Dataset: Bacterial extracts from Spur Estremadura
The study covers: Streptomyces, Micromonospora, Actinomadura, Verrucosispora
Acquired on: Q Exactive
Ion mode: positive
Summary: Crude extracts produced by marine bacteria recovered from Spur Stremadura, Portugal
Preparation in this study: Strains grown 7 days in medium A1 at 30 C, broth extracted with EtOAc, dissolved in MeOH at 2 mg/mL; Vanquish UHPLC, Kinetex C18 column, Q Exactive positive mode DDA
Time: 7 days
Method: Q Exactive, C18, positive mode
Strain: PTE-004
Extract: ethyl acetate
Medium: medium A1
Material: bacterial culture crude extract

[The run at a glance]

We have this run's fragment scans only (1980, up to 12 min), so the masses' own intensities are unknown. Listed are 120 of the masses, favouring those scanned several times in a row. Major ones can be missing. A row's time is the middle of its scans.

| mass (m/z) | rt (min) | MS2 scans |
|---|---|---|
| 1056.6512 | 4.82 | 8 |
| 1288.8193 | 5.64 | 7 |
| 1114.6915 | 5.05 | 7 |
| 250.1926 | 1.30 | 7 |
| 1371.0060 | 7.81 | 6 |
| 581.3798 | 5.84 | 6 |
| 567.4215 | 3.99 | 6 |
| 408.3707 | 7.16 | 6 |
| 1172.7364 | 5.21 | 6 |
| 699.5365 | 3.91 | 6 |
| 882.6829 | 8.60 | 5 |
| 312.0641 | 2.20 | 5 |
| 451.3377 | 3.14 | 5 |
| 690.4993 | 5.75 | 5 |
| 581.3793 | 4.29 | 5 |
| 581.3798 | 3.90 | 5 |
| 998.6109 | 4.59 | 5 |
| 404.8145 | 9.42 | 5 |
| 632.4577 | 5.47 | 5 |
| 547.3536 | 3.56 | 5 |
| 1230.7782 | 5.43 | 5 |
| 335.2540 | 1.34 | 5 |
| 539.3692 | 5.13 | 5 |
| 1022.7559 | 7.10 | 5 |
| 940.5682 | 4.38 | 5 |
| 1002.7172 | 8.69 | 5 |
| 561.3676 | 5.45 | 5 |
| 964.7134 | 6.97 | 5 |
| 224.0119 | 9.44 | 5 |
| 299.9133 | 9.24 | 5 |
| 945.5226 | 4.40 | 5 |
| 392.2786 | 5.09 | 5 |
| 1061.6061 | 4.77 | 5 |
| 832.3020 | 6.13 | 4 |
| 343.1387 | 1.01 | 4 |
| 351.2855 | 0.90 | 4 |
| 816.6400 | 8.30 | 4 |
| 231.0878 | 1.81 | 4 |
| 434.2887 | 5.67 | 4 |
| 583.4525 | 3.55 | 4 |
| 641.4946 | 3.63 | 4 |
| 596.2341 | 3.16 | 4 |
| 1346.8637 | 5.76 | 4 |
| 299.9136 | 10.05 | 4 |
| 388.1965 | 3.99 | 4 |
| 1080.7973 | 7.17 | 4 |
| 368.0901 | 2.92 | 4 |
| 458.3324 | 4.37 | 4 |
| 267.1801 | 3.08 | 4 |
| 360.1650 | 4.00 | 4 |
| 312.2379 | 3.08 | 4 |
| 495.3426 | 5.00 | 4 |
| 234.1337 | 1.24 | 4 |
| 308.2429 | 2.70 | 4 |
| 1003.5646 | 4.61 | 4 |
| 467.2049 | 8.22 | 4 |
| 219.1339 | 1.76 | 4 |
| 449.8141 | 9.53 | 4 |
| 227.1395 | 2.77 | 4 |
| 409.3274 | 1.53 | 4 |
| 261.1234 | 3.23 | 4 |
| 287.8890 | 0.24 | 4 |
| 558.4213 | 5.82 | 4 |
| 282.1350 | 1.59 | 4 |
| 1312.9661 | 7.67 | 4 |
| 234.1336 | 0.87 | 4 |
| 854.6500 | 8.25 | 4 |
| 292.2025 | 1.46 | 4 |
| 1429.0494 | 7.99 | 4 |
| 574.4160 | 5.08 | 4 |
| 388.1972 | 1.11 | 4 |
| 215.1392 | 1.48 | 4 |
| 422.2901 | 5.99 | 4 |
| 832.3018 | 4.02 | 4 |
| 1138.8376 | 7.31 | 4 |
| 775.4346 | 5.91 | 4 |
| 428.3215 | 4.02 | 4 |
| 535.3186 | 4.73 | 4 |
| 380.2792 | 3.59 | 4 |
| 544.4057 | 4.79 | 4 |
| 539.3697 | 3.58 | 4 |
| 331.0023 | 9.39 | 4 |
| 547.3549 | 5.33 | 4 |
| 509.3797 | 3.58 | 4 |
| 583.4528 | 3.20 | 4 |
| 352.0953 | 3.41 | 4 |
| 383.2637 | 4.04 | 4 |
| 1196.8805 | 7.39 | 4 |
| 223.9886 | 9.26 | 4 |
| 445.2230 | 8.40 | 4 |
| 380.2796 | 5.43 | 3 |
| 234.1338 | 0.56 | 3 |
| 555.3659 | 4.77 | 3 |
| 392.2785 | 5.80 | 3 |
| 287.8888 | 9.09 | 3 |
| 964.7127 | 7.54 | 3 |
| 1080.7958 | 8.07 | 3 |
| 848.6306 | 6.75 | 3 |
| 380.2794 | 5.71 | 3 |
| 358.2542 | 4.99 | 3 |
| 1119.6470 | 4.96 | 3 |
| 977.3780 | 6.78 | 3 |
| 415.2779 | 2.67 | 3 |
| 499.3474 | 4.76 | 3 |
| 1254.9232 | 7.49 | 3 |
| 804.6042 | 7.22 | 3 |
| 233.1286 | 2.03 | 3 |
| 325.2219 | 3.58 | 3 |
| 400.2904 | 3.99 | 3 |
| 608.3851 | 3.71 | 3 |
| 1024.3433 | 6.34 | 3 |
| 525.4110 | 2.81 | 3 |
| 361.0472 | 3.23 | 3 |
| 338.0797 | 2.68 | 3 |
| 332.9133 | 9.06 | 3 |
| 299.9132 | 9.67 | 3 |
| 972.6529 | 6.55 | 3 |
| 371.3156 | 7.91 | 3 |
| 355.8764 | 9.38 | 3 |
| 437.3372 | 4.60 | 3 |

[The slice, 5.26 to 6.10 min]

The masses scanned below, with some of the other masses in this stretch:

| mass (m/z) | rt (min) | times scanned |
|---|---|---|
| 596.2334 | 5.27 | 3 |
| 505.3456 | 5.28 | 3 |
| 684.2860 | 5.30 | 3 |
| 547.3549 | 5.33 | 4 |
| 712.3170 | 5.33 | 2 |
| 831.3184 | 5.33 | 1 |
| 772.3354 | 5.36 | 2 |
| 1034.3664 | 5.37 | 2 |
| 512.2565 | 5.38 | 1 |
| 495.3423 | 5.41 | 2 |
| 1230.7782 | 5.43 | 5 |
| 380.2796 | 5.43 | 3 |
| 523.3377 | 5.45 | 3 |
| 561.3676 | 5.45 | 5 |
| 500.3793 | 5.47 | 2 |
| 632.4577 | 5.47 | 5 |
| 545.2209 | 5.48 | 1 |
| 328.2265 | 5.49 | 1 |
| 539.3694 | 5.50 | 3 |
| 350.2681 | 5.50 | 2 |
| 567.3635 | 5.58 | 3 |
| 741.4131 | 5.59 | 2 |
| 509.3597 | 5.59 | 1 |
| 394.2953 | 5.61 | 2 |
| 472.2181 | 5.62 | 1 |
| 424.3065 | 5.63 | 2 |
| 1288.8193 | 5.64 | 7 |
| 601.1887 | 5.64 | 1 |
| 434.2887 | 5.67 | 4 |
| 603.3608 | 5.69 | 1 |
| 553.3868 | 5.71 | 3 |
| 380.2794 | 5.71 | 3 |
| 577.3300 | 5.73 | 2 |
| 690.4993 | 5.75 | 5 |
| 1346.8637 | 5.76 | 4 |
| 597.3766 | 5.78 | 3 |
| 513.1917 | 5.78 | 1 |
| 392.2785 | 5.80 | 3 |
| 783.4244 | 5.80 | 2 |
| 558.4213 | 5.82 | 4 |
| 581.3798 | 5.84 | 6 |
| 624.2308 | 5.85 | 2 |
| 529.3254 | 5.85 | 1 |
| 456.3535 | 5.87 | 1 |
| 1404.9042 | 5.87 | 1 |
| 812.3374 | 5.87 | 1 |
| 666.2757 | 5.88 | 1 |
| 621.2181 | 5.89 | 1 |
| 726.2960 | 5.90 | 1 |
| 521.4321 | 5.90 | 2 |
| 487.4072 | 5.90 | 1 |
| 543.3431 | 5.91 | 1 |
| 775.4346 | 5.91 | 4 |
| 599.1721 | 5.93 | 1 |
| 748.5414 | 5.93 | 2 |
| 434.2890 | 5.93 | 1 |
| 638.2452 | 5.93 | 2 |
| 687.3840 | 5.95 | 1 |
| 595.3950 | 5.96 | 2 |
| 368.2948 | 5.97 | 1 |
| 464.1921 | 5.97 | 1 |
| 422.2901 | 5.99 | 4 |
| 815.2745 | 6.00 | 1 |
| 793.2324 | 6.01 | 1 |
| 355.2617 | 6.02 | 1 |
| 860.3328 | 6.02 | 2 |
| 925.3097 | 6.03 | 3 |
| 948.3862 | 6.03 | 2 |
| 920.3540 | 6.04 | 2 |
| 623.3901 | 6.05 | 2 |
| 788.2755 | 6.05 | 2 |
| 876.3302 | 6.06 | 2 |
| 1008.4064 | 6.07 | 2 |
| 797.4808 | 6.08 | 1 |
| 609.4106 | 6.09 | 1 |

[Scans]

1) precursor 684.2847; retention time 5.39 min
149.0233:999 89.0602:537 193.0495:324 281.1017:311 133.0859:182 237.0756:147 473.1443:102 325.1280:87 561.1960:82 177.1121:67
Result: Likely formula C32H42O15 ([M+NH4]+, ion C32H46NO15+). Estimated probability 0.95. Class: Benzene and substituted derivatives.
Chance of each structure for C32H42O15 [M+NH4]+:
  16% O=C(OCCOCCO)c1ccccc1C(=O)OCCOCCOC(=O)c1ccccc1C(=O)OCCOCCOCCOCCO (in silico)
  84% something else
Peak formulas, by exact mass:
  325.1280 = C16H21O7+
  281.1017 = C14H17O6+
  237.0756 = C12H13O5+
  193.0495 = C10H9O4+
  177.1121 = C8H17O4+
  149.0233 = C8H5O3+
  133.0859 = C6H13O3+
  89.0602 = C4H9O2+

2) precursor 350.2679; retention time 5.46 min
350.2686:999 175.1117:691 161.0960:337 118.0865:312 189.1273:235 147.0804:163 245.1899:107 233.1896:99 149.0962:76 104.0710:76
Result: Tentative composition C21H36NO3+. Estimated probability 0.88.
Peak formulas, by exact mass:
  350.2686 = precursor
  245.1899 = C17H25O+
  233.1896 = C16H25O+
  189.1273 = C13H17O+
  175.1117 = C12H15O+
  161.0960 = C11H13O+
  149.0962 = C10H13O+
  147.0804 = C10H11O+
  118.0865 = C5H12NO2+
  104.0710 = C4H10NO2+

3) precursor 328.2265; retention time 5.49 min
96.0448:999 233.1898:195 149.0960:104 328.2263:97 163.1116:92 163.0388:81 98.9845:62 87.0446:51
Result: Likely formula C21H29NO2 ([M+H]+, ion C21H30NO2+). Estimated probability 0.73.
Peak formulas, by exact mass:
  328.2263 = precursor
  233.1898 = C16H25O+ (C5H5NO lost)
  163.1116 = C11H15O+
  149.0960 = C10H13O+
  96.0448 = C5H6NO+
  87.0446 = C4H7O2+

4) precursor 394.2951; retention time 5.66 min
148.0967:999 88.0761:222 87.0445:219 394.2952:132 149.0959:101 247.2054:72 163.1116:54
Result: Tentative composition C23H40NO4+. Estimated probability 0.86.
Peak formulas, by exact mass:
  394.2952 = precursor
  247.2054 = C17H27O+
  163.1116 = C11H15O+
  149.0959 = C10H13O+
  148.0967 = C6H14NO3+
  88.0761 = C4H10NO+
  87.0445 = C4H7O2+

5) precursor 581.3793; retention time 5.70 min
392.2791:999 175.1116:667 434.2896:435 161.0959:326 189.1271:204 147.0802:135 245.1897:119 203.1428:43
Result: Ranked ion formulas (unconfirmed): C31H53N2O8+ 0.16. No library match.

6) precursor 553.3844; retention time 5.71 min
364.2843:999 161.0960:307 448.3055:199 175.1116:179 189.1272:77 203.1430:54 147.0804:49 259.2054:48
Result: Ranked ion formulas (unconfirmed): C30H53N2O7+ 0.37. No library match.

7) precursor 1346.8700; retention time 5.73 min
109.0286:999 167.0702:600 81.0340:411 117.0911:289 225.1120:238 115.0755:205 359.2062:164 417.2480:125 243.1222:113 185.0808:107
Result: Fragments with one fitting formula: 81.0340 C5H5O+. No confident formula. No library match.

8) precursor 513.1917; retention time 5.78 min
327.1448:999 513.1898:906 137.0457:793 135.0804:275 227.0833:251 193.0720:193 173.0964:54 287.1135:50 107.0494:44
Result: Likely formula C26H29ClN4O5 ([M+H]+, ion C26H30ClN4O5+). Estimated probability 0.89.
Chance of each structure for C26H29ClN4O5 [M+H]+:
  19% CC(C)(c1ccc(OCC(O)CCl)cc1)c1ccc(OCC(O)Cn2cnc3c(=O)[nH]cnc32)cc1 (in silico)
  81% something else
Peak formulas, by exact mass:
  513.1898 = precursor
  193.0720 = C8H9N4O2+
  173.0964 = C12H13O+
  135.0804 = C9H11O+
  107.0494 = C7H7O+

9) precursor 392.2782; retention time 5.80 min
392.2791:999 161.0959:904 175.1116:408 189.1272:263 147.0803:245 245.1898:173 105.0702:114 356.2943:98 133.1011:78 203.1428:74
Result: Ranked ion formulas (unconfirmed): C23H38NO4+ 0.56. Under C23H38NO4+: fragments: 245.1898 C17H25O+, 203.1428 C14H19O+, 189.1272 C13H17O+, 175.1116 C12H15O+, 161.0959 C11H13O+, 147.0803 C10H11O+, 133.1011 C10H13+, 105.0702 C8H9+. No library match. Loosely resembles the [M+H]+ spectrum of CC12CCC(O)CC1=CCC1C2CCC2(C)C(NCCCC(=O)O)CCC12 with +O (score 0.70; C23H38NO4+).

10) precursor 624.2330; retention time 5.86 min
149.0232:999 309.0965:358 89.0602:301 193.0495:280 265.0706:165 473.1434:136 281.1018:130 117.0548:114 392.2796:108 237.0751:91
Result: Likely formula C29H34O14 ([M+NH4]+, ion C29H38NO14+). Estimated probability 0.76.
Peak formulas, by exact mass:
  473.1434 = C24H25O10+
  309.0965 = C15H17O7+
  281.1018 = C14H17O6+
  265.0706 = C13H13O6+
  237.0751 = C12H13O5+
  193.0495 = C10H9O4+
  149.0232 = C8H5O3+
  117.0548 = C5H9O3+
  89.0602 = C4H9O2+

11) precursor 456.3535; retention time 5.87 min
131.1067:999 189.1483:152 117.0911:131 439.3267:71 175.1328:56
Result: Likely formula C22H46O8 ([M+NH4]+, ion C22H50NO8+). Estimated probability 0.96. Class: Organooxygen compounds.
Peak formulas, by exact mass:
  439.3267 = C22H47O8+ (NH3 lost)
  189.1483 = C10H21O3+
  175.1328 = C9H19O3+
  131.1067 = C7H15O2+
  117.0911 = C6H13O2+

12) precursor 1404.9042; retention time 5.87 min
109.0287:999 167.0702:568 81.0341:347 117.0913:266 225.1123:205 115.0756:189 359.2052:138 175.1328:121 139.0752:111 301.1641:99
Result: Fragments with one fitting formula: 81.0341 C5H5O+. No confident formula. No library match.

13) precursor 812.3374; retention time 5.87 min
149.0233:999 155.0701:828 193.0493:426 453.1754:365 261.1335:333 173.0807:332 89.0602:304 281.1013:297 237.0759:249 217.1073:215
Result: Fragments with one fitting formula: 89.0602 C4H9O2+. Often a marker: 89.0602 (polyethylene glycol unit); isomers are possible. No confident formula. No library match.

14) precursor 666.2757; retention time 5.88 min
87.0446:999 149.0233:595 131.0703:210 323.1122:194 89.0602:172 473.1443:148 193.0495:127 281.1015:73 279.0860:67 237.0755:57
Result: Likely formula C32H40O14 ([M+NH4]+, ion C32H44NO14+). Estimated probability 0.82.
Chance of each structure for C32H40O14 [M+NH4]+:
  38% O=C1OCCOCCOCCOCCOC(=O)c2ccccc2C(=O)OCCOCCOCCOCCOC(=O)c2ccccc21
  62% something else
Peak formulas, by exact mass:
  473.1443 = C24H25O10+
  323.1122 = C16H19O7+
  281.1015 = C14H17O6+
  279.0860 = C14H15O6+
  237.0755 = C12H13O5+
  193.0495 = C10H9O4+
  149.0233 = C8H5O3+
  131.0703 = C6H11O3+
  89.0602 = C4H9O2+
  87.0446 = C4H7O2+

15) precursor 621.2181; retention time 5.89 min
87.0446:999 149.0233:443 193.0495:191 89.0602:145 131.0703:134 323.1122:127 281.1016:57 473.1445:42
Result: Tentative composition C30H37O14+. Estimated probability 0.65.
Peak formulas, by exact mass:
  473.1445 = C24H25O10+
  323.1122 = C16H19O7+
  281.1016 = C14H17O6+
  193.0495 = C10H9O4+
  149.0233 = C8H5O3+
  131.0703 = C6H11O3+
  89.0602 = C4H9O2+
  87.0446 = C4H7O2+

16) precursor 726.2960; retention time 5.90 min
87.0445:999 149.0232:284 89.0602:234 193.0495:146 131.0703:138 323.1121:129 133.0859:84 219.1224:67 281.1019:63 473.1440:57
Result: Tentative composition C34H48NO16+. Estimated probability 0.53.
Peak formulas, by exact mass:
  473.1440 = C24H25O10+
  323.1121 = C16H19O7+
  281.1019 = C14H17O6+
  219.1224 = C10H19O5+
  193.0495 = C10H9O4+
  149.0232 = C8H5O3+
  133.0859 = C6H13O3+
  131.0703 = C6H11O3+
  89.0602 = C4H9O2+
  87.0445 = C4H7O2+

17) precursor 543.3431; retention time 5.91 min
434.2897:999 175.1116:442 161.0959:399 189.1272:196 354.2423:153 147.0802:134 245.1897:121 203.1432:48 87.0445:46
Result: Ranked ion formulas (unconfirmed): C31H47N2O6+ 0.24. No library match.

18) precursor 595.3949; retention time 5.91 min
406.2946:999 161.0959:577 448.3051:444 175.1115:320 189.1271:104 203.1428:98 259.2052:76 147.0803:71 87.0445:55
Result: Fragments with one fitting formula: 87.0445 C4H7O2+. Ranked ion formulas (unconfirmed): C32H55N2O8+ 0.16. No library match.

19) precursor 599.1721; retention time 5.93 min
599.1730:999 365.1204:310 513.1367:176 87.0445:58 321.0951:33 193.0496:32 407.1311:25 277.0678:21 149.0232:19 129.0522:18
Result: Likely formula C28H32O13 ([M+Na]+, ion C28H32NaO13+). Estimated probability 0.97. Class: Carboxylic acids and derivatives.
Chance of each structure for C28H32O13 [M+Na]+:
  14% CC(=O)OCCOC(=O)c1ccccc1C(=O)OCCOCCOC(=O)c1ccccc1C(=O)OCCOCCO (in silico)
  86% something else
Peak formulas, by exact mass:
  599.1730 = precursor
  513.1367 = C24H26NaO11+ (C4H6O2 lost)
  321.0951 = C14H18NaO7+
  277.0678 = C12H14NaO6+
  193.0496 = C10H9O4+
  149.0232 = C8H5O3+
  129.0522 = C4H10NaO3+
  87.0445 = C4H7O2+

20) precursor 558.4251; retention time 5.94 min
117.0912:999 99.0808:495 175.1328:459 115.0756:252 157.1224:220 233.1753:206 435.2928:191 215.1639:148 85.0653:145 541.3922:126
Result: [M+NH4]+ of C27H56O10; a weak lead is PPG (9), CC(O)COC(C)COC(C)COC(C)COC(C)COC(C)COC(C)COC(C)COC(C)CO or something close to it. Estimated probability 0.57.
Chance of each structure for C27H56O10 [M+NH4]+:
  23% PPG (9), CC(O)COC(C)COC(C)COC(C)COC(C)COC(C)COC(C)COC(C)COC(C)CO
  3% OCCCOCCCOCCCOCCCOCCCOCCCOCCCOCCCOCCCO (in silico)
  74% something else
Peak formulas, by exact mass:
  233.1753 = C12H25O4+
  215.1639 = C12H23O3+
  175.1328 = C9H19O3+
  157.1224 = C9H17O2+
  117.0912 = C6H13O2+
  115.0756 = C6H11O2+
  99.0808 = C6H11O+
  85.0653 = C5H9O+

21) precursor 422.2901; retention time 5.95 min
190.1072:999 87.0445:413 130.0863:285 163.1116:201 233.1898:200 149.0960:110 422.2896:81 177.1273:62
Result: Tentative composition C24H40NO5+. Estimated probability 0.89.
Peak formulas, by exact mass:
  422.2896 = precursor
  233.1898 = C16H25O+
  190.1072 = C8H16NO4+
  177.1273 = C12H17O+
  163.1116 = C11H15O+
  149.0960 = C10H13O+
  130.0863 = C6H12NO2+
  87.0445 = C4H7O2+

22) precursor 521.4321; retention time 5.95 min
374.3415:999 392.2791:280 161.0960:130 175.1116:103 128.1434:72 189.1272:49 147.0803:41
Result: Tentative composition C31H57N2O4+. Estimated probability 0.53.
Peak formulas, by exact mass:
  392.2791 = C23H38NO4+
  374.3415 = C25H44NO+
  189.1272 = C13H17O+
  175.1116 = C12H15O+
  161.0960 = C11H13O+
  147.0803 = C10H11O+
  128.1434 = C8H18N+

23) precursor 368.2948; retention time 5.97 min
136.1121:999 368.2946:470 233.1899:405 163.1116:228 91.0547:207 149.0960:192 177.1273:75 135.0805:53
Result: Likely formula C25H37NO ([M+H]+, ion C25H38NO+). Estimated probability 0.76.
Peak formulas, by exact mass:
  368.2946 = precursor
  233.1899 = C16H25O+
  177.1273 = C12H17O+
  163.1116 = C11H15O+
  149.0960 = C10H13O+
  136.1121 = C9H14N+
  135.0805 = C9H11O+
  91.0547 = C7H7+

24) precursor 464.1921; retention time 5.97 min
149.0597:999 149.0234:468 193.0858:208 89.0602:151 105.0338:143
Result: Likely formula C23H26O9 ([M+NH4]+, ion C23H30NO9+). Estimated probability 0.99. Class: Benzene and substituted derivatives.
Chance of each structure for C23H26O9 [M+NH4]+:
  23% O=C(OCCOCCOC(=O)c1ccccc1C(=O)OCCOCCO)c1ccccc1 (in silico)
  77% something else
Peak formulas, by exact mass:
  193.0858 = C11H13O3+
  149.0597 = C9H9O2+
  149.0234 = C8H5O3+
  105.0338 = C7H5O+
  89.0602 = C4H9O2+

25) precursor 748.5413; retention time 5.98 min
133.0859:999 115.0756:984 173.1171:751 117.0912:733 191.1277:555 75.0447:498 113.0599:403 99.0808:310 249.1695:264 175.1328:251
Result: Likely formula C36H74O14 ([M+NH4]+, ion C36H78NO14+). Estimated probability 0.80.
Peak formulas, by exact mass:
  249.1695 = C12H25O5+
  191.1277 = C9H19O4+
  175.1328 = C9H19O3+
  173.1171 = C9H17O3+
  133.0859 = C6H13O3+
  117.0912 = C6H13O2+
  115.0756 = C6H11O2+
  113.0599 = C6H9O2+
  99.0808 = C6H11O+
  75.0447 = C3H7O2+

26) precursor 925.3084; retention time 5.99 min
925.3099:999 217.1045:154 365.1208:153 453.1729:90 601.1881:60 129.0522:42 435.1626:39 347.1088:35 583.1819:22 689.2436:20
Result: Likely formula C44H54O20 ([M+Na]+, ion C44H54NaO20+). Estimated probability 0.96. Class: Benzene and substituted derivatives.
Chance of each structure for C44H54O20 [M+Na]+:
  22% O=C(OCCOCCO)c1ccccc1C(=O)OCCOCCOC(=O)c1ccccc1C(=O)OCCOCCOC(=O)c1ccccc1C(=O)OCCOCCOCCOCCO (in silico)
  78% something else
Peak formulas, by exact mass:
  925.3099 = precursor
  601.1881 = C28H34NaO13+
  365.1208 = C16H22NaO8+
  217.1045 = C8H18NaO5+
  129.0522 = C4H10NaO3+

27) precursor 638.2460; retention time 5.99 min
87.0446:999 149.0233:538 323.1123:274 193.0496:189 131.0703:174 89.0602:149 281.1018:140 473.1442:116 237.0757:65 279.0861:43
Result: Likely formula C30H36O14 ([M+NH4]+, ion C30H40NO14+). Estimated probability 0.90.
Chance of each structure for C30H36O14 [M+NH4]+:
  15% CC(=O)OCCOCCOC(=O)c1ccccc1C(=O)OCCOCCOC(=O)c1ccccc1C(=O)OCCOCCO (in silico)
  85% something else
Peak formulas, by exact mass:
  473.1442 = C24H25O10+
  323.1123 = C16H19O7+
  281.1018 = C14H17O6+
  279.0861 = C14H15O6+
  237.0757 = C12H13O5+
  193.0496 = C10H9O4+
  149.0233 = C8H5O3+
  131.0703 = C6H11O3+
  89.0602 = C4H9O2+
  87.0446 = C4H7O2+

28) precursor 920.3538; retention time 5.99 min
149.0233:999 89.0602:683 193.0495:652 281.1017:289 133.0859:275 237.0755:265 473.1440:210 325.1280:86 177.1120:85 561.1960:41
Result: Appears at about the same time as scan 26, and the two masses fit one molecule, C44H54O20, as [M+Na]+ there and [M+NH4]+ here. That would make the ion C44H58NO20+.
Peak formulas, by exact mass:
  561.1960 = C28H33O12+
  473.1440 = C24H25O10+
  325.1280 = C16H21O7+
  281.1017 = C14H17O6+
  237.0755 = C12H13O5+
  193.0495 = C10H9O4+
  177.1120 = C8H17O4+
  149.0233 = C8H5O3+
  133.0859 = C6H13O3+
  89.0602 = C4H9O2+

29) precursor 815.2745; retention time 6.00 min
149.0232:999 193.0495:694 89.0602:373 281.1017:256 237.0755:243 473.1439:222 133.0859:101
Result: Likely formula C40H46O18 ([M+H]+, ion C40H47O18+). Estimated probability 0.87.
Chance of each structure for C40H46O18 [M+H]+:
  13% O=C(OCCOCCO)c1ccc(C(=O)OCCOCCOC(=O)c2ccc(C(=O)OCCOCCOC(=O)c3ccc(C(=O)OCCOCCO)cc3)cc2)cc1
  4% O=C(OCCOCCO)c1ccccc1C(=O)OCCOCCOC(=O)c1ccccc1C(=O)OCCOCCOC(=O)c1ccccc1C(=O)OCCOCCO (in silico)
  3% O=C(OCCOCCOCCO)c1ccccc1C(=O)OCCOC(=O)c1ccccc1C(=O)OCCOC(=O)c1ccccc1C(=O)OCCOCCOCCO (in silico)
  80% something else
Peak formulas, by exact mass:
  473.1439 = C24H25O10+
  281.1017 = C14H17O6+
  237.0755 = C12H13O5+
  193.0495 = C10H9O4+
  149.0232 = C8H5O3+
  133.0859 = C6H13O3+
  89.0602 = C4H9O2+

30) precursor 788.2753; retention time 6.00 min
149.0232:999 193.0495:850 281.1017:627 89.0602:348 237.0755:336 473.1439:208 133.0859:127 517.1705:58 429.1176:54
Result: Likely formula C38H42O17 ([M+NH4]+, ion C38H46NO17+). Estimated probability 0.84.
Peak formulas, by exact mass:
  517.1705 = C26H29O11+
  473.1439 = C24H25O10+
  429.1176 = C22H21O9+
  281.1017 = C14H17O6+
  237.0755 = C12H13O5+
  193.0495 = C10H9O4+
  149.0232 = C8H5O3+
  133.0859 = C6H13O3+
  89.0602 = C4H9O2+

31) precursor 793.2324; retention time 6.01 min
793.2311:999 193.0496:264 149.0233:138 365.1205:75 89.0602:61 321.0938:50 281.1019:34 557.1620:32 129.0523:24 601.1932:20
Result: Comes out with scan 30, and the two masses fit one molecule, C38H42O17, as [M+NH4]+ there and [M+Na]+ here. That would make the ion C38H42NaO17+.
Peak formulas, by exact mass:
  793.2311 = precursor
  365.1205 = C16H22NaO8+
  193.0496 = C10H9O4+
  149.0233 = C8H5O3+
  129.0523 = C4H10NaO3+
  89.0602 = C4H9O2+

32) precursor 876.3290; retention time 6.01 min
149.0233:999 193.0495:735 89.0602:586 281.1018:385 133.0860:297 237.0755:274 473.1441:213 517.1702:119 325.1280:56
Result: Likely formula C42H50O19 ([M+NH4]+, ion C42H54NO19+). Estimated probability 0.80.
Chance of each structure for C42H50O19 [M+NH4]+:
  15% O=C(OCCOCCO)c1ccccc1C(=O)OCCOCCOC(=O)c1ccccc1C(=O)OCCOCCOC(=O)c1ccccc1C(=O)OCCOCCOCCO (in silico)
  85% something else
Peak formulas, by exact mass:
  517.1702 = C26H29O11+
  473.1441 = C24H25O10+
  325.1280 = C16H21O7+
  281.1018 = C14H17O6+
  237.0755 = C12H13O5+
  193.0495 = C10H9O4+
  149.0233 = C8H5O3+
  133.0860 = C6H13O3+
  89.0602 = C4H9O2+

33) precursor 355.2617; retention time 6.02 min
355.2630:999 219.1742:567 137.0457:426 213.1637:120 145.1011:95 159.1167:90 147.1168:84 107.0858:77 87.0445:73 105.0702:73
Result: Likely formula C24H38O4 ([M+H-2H2O]+, ion C24H35O2+). Estimated probability 0.93. Class: Steroids and steroid derivatives.
Chance of each structure for C24H38O4 [M+H-2H2O]+:
  24% Apocholic acid, CC(CCC(=O)O)C1CCC2=C3CCC4CC(O)CCC4(C)C3CC(O)C21C
  12% CC(CCC(=O)O)C1CCC2C3C(O)CC4CCC=CC4(C)C3CC(O)C12C
  64% something else
Peak formulas, by exact mass:
  355.2630 = precursor
  219.1742 = C15H23O+
  213.1637 = C16H21+
  159.1167 = C12H15+
  147.1168 = C11H15+
  145.1011 = C11H13+
  107.0858 = C8H11+
  105.0702 = C8H9+
  87.0445 = C4H7O2+

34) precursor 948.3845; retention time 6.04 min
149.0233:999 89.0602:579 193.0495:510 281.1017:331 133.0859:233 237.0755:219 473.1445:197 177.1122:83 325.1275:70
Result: Tentative composition C46H62NO20+. Estimated probability 0.69.
Peak formulas, by exact mass:
  473.1445 = C24H25O10+
  325.1275 = C16H21O7+
  281.1017 = C14H17O6+
  237.0755 = C12H13O5+
  193.0495 = C10H9O4+
  177.1122 = C8H17O4+
  149.0233 = C8H5O3+
  133.0859 = C6H13O3+
  89.0602 = C4H9O2+

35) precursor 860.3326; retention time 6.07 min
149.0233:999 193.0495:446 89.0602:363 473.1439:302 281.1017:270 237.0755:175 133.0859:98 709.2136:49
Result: Tentative composition C42H54NO18+. Estimated probability 0.53.
Peak formulas, by exact mass:
  473.1439 = C24H25O10+
  281.1017 = C14H17O6+
  237.0755 = C12H13O5+
  193.0495 = C10H9O4+
  149.0233 = C8H5O3+
  133.0859 = C6H13O3+
  89.0602 = C4H9O2+

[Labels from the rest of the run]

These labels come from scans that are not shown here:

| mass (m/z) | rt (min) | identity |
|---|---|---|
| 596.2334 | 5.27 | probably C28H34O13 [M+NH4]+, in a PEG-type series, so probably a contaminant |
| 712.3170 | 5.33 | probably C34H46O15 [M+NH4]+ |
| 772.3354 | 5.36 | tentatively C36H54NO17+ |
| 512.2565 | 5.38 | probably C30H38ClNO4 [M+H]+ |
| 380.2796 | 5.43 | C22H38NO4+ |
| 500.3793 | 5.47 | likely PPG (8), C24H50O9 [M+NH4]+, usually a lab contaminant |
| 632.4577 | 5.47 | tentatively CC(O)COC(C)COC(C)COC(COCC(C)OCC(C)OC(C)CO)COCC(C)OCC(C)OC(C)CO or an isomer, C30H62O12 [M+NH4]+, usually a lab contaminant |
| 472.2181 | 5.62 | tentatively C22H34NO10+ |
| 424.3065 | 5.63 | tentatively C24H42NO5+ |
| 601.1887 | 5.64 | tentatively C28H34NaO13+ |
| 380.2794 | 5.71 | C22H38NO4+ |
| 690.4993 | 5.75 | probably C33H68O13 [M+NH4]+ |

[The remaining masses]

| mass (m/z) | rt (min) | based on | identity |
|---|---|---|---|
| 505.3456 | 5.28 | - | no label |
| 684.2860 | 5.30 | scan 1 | probably C32H42O15 [M+NH4]+, in a PEG-type series, so probably a contaminant |
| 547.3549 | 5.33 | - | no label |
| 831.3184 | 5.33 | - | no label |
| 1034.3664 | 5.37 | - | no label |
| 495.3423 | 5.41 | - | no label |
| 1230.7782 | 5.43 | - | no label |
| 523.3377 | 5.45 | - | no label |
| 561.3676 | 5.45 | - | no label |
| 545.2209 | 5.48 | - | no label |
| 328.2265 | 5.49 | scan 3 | probably C21H29NO2 [M+H]+ |
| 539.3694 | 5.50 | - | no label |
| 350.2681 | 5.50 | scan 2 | tentatively C21H36NO3+ |
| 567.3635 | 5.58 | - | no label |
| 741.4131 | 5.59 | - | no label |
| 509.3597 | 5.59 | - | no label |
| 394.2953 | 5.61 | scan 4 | tentatively C23H40NO4+ |
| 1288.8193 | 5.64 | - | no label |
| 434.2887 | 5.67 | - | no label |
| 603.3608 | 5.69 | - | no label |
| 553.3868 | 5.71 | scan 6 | no label |
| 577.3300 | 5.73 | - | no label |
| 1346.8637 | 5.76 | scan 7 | no label |
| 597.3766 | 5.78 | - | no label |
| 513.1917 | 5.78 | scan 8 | probably C26H29ClN4O5 [M+H]+ |
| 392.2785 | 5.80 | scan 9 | no label |
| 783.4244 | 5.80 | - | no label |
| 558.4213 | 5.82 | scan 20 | tentatively PPG (9) or an isomer, C27H56O10 [M+NH4]+, usually a lab contaminant |
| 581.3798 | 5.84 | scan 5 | no label |
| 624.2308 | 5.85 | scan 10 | probably C29H34O14 [M+NH4]+ |
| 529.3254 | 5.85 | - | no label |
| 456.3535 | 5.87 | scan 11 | probably C22H46O8 [M+NH4]+ |
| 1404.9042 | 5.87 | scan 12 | no label |
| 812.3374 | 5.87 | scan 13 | no label |
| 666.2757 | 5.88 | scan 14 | probably C32H40O14 [M+NH4]+ |
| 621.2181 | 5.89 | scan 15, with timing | probably [M+H]+ of the molecule that gives 638.2452 (C30H36O14) |
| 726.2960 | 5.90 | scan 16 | tentatively C34H48NO16+ |
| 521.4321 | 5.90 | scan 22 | tentatively C31H57N2O4+ |
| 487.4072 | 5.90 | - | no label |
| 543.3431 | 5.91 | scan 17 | no label |
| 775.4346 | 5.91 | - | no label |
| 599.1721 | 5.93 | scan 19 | probably C28H32O13 [M+Na]+ |
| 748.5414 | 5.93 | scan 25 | probably C36H74O14 [M+NH4]+ |
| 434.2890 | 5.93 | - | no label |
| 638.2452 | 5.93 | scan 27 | probably C30H36O14 [M+NH4]+ |
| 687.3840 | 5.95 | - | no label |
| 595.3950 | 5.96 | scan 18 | no label |
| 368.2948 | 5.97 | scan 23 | probably C25H37NO [M+H]+ |
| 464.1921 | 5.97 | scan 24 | probably C23H26O9 [M+NH4]+ |
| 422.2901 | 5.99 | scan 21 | tentatively C24H40NO5+ |
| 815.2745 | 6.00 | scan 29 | probably C40H46O18 [M+H]+ |
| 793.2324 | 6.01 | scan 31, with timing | probably [M+Na]+ of the molecule that gives 788.2755 (C38H42O17) |
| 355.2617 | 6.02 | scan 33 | probably C24H38O4 [M+H-2H2O]+ |
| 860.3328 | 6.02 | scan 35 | tentatively C42H54NO18+ |
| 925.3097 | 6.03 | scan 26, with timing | probably [M+Na]+ of the molecule that gives 920.3540 (C44H54O20) |
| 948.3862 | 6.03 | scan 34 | tentatively C46H62NO20+ |
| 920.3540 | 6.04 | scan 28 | probably C44H54O20 [M+NH4]+ |
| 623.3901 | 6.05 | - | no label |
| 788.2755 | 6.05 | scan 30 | probably C38H42O17 [M+NH4]+ |
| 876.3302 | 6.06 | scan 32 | probably C42H50O19 [M+NH4]+ |
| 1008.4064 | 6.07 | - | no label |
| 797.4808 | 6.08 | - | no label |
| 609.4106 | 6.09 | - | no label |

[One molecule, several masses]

- At 5.93 min, 2 masses probably come from one molecule, C30H36O14: 638.2452 [M+NH4]+ and 621.2181 [M+H]+.
- At 6.04 min, 2 masses probably come from one molecule, C44H54O20: 920.3540 [M+NH4]+ and 925.3097 [M+Na]+.
- At 6.05 min, 2 masses probably come from one molecule, C38H42O17: 788.2755 [M+NH4]+ and 793.2324 [M+Na]+.